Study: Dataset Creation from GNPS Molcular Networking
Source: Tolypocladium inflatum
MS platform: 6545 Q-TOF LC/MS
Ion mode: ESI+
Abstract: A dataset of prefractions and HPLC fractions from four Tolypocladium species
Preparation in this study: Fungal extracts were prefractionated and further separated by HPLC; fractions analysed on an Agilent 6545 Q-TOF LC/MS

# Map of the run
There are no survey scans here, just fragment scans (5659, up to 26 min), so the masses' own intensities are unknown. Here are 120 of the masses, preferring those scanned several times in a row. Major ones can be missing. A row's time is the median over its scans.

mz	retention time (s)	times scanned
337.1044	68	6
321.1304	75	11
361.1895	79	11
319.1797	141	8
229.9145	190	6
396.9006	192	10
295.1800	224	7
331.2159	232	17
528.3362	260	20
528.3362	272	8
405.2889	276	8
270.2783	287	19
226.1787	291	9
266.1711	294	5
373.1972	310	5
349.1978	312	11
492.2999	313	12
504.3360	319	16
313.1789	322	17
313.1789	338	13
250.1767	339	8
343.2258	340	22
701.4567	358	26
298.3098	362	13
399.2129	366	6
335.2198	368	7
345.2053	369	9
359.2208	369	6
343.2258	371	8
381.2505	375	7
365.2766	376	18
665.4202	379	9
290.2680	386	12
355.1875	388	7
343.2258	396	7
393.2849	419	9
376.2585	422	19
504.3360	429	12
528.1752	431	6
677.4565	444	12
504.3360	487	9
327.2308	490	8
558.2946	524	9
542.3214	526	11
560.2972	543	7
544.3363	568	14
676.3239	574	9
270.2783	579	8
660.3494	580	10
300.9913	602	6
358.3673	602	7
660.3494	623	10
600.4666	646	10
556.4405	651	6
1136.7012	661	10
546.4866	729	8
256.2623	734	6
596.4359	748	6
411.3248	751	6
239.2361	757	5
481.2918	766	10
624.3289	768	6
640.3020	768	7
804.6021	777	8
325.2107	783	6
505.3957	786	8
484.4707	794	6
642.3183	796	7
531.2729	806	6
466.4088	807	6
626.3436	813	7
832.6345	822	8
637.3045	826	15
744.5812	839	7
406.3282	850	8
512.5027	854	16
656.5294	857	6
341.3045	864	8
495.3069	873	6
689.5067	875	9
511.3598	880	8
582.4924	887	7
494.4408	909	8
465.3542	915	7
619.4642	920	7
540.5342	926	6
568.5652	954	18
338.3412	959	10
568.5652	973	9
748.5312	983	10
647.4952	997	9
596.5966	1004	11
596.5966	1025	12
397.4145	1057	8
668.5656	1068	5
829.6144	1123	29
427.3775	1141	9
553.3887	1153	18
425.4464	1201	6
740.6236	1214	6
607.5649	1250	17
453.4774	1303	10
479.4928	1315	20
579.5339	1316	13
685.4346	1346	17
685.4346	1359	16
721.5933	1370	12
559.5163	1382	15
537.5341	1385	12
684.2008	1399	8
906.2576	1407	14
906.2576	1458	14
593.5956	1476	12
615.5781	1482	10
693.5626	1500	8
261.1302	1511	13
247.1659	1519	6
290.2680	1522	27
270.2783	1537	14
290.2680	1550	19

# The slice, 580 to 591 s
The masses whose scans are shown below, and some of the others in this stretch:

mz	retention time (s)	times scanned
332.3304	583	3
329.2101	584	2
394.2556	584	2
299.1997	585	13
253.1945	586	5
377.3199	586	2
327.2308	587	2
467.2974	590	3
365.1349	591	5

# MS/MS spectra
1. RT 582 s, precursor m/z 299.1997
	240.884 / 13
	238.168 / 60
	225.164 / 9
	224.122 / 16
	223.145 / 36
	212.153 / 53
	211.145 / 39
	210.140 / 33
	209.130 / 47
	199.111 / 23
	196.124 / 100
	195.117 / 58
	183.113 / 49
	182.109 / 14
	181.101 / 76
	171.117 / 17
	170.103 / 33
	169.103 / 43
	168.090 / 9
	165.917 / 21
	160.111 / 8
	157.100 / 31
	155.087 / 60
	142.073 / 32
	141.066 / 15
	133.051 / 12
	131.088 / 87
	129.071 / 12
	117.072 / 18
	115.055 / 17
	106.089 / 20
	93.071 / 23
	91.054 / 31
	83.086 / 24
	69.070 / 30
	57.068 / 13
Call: Ion formula C20H27O2+; adduct and structure open.

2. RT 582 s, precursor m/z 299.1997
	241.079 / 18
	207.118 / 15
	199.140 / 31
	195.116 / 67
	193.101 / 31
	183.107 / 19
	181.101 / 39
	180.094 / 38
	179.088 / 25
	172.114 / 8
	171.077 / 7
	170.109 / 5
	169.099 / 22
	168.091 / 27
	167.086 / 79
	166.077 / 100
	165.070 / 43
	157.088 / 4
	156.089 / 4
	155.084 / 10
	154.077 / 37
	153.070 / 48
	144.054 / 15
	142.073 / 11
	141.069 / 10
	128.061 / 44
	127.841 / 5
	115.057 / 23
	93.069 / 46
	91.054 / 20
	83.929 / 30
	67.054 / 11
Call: Ion formula C20H27O2+; adduct and structure open. A better scan would help confirm this.

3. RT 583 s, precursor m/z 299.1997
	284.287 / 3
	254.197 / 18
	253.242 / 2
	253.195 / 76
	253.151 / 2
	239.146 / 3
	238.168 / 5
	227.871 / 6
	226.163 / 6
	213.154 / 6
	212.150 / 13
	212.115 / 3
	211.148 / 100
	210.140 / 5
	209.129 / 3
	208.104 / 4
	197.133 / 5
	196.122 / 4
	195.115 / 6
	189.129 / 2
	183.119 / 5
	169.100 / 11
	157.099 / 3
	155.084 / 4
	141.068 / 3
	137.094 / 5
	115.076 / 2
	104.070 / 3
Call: Ion formula C20H27O2+; adduct and structure open. A better scan would help confirm this. (p = 0.96).
Peak formulas, by exact mass:
  197.133 = C15H17+
  211.148 = C16H19+
  253.195 = C19H25+

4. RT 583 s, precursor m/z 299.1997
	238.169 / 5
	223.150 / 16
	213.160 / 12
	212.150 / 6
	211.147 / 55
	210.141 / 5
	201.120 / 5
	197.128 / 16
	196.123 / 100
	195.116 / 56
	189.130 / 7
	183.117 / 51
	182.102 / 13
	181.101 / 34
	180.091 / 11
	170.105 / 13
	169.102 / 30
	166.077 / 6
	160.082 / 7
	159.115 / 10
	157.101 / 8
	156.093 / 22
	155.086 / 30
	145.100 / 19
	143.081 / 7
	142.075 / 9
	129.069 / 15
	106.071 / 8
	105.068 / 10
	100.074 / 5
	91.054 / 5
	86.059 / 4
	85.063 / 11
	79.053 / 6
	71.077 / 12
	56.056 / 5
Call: Ion formula C20H27O2+; adduct and structure open. A better scan would help confirm this.

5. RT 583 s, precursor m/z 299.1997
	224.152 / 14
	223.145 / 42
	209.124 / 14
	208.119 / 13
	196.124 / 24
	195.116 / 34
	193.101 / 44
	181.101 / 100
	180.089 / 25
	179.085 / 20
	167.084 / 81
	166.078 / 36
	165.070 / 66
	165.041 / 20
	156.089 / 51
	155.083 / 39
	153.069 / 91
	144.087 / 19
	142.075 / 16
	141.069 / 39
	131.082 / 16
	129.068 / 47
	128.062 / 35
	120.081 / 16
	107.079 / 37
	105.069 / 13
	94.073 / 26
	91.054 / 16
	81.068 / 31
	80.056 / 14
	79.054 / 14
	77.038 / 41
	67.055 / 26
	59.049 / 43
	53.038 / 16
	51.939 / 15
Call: Small ions: 120.081 C8H10N+, 91.054 C7H7+, 79.054 C6H7+, 77.038 C6H5+, 67.055 C5H7+, 59.049 C3H7O+, 53.038 C4H5+. Commonly read as 120.081 (phenylalanine immonium), 91.054 (benzyl or tropylium), though other structures fit. No confident formula. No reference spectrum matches.

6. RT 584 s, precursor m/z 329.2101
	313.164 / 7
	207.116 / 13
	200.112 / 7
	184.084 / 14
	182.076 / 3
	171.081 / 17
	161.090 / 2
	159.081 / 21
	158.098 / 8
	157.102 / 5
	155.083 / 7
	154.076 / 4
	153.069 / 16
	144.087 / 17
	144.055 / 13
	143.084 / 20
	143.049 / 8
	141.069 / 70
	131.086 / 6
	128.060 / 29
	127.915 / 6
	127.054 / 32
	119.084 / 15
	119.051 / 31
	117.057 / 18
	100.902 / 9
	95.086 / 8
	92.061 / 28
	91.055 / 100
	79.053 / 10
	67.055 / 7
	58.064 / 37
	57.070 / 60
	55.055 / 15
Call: Ion formula C21H29O3+; adduct and structure open.

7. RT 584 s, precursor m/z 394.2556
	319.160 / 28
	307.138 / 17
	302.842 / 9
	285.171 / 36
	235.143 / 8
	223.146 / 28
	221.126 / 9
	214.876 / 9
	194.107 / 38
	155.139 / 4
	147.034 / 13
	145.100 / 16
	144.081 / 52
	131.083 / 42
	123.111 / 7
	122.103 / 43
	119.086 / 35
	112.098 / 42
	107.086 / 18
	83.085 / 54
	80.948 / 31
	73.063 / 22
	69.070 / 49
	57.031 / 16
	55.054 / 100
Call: Small ions: 144.081 C10H10N+, 119.086 C9H11+, 107.086 C8H11+, 83.085 C6H11+, 69.070 C5H9+, 55.054 C4H7+. No confident formula. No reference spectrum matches.

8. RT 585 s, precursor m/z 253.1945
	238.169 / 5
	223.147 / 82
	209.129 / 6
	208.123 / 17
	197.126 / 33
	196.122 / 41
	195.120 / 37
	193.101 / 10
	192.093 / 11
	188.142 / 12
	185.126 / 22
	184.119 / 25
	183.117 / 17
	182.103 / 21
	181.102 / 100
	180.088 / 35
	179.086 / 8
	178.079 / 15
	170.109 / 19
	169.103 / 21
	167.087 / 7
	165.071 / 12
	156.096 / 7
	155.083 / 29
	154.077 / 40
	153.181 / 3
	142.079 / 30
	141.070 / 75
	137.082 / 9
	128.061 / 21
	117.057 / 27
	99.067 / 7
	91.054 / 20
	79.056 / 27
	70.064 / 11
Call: Small ions: 141.070 C11H9+, 91.054 C7H7+. Commonly read as 91.054 (benzyl or tropylium), though other structures fit. No confident formula. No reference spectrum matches.

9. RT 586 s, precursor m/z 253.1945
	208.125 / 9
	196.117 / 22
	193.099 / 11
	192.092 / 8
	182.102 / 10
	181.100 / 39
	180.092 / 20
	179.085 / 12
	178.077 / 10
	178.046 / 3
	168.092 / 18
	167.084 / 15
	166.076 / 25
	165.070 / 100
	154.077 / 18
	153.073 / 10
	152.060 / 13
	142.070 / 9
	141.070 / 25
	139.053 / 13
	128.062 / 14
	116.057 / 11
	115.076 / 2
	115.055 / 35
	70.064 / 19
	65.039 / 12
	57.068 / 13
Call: Small ions: 141.070 C11H9+, 115.055 C9H7+, 65.039 C5H5+. No confident formula. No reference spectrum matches.

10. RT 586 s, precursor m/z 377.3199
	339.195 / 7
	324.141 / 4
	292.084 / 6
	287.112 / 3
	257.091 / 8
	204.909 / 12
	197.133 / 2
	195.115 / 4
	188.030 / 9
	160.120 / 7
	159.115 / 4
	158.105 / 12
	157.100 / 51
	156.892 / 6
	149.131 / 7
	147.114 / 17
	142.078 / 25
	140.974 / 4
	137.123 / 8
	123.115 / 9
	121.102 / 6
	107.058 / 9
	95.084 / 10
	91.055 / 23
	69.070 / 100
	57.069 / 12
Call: Ion formula C28H41+; adduct and structure open. A better scan would help confirm this. (p = 0.96).
Peak formulas, by exact mass:
  69.070 = C5H9+
  91.055 = C7H7+
  121.102 = C9H13+
  142.078 = C11H10+•
Candidates for C28H44O2 [M+H-2H2O]+, with the chance of each:
  CC1=C(C=CC2=CCCC3(C)C2CCC3C(C)C=CC(C)C(C)C)CC(O)CC1O (6%)
  CC(C)C(C)C=CC(C)C1CCC2C3=C(CCC21C)C1(C)CCC(O)CC1(O)C=C3 (in silico) (5%)
  something else (89%)

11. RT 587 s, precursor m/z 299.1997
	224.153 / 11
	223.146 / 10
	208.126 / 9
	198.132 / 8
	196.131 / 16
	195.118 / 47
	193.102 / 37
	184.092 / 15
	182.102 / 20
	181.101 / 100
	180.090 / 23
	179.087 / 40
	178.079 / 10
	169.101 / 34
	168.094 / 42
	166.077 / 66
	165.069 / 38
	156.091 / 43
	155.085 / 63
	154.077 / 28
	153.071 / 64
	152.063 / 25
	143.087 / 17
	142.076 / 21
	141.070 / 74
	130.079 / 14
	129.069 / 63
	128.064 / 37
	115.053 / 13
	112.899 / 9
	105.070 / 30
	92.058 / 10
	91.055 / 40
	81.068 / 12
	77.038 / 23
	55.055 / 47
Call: Ion formula C20H27O2+; adduct and structure open. (p = 1.00).
Peak formulas, by exact mass:
  55.055 = C4H7+
  77.038 = C6H5+
  91.055 = C7H7+
  105.070 = C8H9+
  129.069 = C10H9+
  141.070 = C11H9+
  143.087 = C11H11+
  152.063 = C12H8+•
  153.071 = C12H9+
  155.085 = C12H11+
  168.094 = C13H12+•
  169.101 = C13H13+
  181.101 = C14H13+
  195.118 = C15H15+

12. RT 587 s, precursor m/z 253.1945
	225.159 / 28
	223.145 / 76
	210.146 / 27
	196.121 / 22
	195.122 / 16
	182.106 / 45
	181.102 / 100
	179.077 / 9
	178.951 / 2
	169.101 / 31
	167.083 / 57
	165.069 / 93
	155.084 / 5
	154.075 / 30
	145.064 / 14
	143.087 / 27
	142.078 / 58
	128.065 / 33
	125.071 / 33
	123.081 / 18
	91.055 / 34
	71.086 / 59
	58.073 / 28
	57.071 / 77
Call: Ion formula probably C19H25+. A better scan would help confirm this. Much of the strong signal is not assigned to this ion.

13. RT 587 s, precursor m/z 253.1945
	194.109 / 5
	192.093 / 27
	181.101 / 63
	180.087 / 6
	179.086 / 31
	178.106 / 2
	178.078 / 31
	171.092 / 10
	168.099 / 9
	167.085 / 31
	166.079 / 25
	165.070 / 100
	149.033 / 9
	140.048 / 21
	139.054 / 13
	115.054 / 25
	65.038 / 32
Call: Ion formula probably C19H25+. A better scan would help confirm this. Much of the strong signal is not assigned to this ion.

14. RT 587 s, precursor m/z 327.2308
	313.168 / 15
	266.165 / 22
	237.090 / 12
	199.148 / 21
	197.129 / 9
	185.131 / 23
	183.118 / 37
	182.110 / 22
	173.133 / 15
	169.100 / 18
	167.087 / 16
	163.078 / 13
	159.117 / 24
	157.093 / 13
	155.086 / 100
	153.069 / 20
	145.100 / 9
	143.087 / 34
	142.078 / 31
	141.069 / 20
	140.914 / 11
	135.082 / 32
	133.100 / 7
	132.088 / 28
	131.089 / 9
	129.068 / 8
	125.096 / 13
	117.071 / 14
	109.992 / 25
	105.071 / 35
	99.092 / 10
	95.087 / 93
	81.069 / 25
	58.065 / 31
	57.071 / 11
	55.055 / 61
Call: Ion formula C22H31O2+; adduct and structure open.

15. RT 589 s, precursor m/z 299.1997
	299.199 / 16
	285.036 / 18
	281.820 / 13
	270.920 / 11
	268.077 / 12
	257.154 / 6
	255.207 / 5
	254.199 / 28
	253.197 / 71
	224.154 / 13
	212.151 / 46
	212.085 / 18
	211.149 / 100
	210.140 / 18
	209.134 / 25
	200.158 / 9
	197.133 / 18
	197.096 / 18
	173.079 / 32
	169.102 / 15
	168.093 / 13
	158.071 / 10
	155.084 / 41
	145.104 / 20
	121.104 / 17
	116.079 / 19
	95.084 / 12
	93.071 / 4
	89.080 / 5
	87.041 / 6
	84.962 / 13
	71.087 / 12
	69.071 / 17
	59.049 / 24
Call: Ion formula C20H27O2+; adduct and structure open.

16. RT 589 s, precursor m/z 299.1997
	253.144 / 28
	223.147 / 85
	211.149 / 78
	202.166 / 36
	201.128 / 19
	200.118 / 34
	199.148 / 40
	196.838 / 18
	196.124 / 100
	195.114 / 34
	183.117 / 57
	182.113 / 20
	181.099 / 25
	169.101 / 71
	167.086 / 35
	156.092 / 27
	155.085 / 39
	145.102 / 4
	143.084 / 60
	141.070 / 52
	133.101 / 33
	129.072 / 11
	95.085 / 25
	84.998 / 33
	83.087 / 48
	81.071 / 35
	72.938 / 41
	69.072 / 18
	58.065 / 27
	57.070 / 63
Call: Ion formula probably C20H27O2+.

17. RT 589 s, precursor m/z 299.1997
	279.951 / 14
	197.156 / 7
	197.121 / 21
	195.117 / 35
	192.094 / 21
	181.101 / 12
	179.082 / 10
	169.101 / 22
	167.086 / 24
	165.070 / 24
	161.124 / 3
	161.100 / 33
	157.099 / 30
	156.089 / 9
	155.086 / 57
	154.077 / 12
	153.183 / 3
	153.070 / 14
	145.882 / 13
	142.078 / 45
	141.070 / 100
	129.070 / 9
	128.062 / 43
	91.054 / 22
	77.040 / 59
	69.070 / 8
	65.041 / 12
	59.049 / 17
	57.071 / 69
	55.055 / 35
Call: Ion formula C20H27O2+; adduct and structure open. (p = 0.92).
Peak formulas, by exact mass:
  55.055 = C4H7+
  57.071 = C4H9+
  59.049 = C3H7O+
  69.070 = C5H9+
  91.054 = C7H7+
  128.062 = C10H8+•
  129.070 = C10H9+
  141.070 = C11H9+
  142.078 = C11H10+•
  153.070 = C12H9+
  154.077 = C12H10+•
  155.086 = C12H11+
  167.086 = C13H11+
  169.101 = C13H13+
  181.101 = C14H13+
  195.117 = C15H15+

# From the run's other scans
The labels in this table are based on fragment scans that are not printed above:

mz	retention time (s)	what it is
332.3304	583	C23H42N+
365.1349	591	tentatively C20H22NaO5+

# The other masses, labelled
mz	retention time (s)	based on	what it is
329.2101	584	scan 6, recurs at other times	probably C21H29O3+ (perhaps background, or a peak's tail)
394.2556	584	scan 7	unknown
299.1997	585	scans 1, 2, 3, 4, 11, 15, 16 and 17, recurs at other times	probably C20H27O2+ (perhaps background, or a peak's tail)
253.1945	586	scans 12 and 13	tentatively C19H25+ (the spectrum may be mixed)
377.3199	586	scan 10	probably C28H41+
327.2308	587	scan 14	probably C22H31O2+
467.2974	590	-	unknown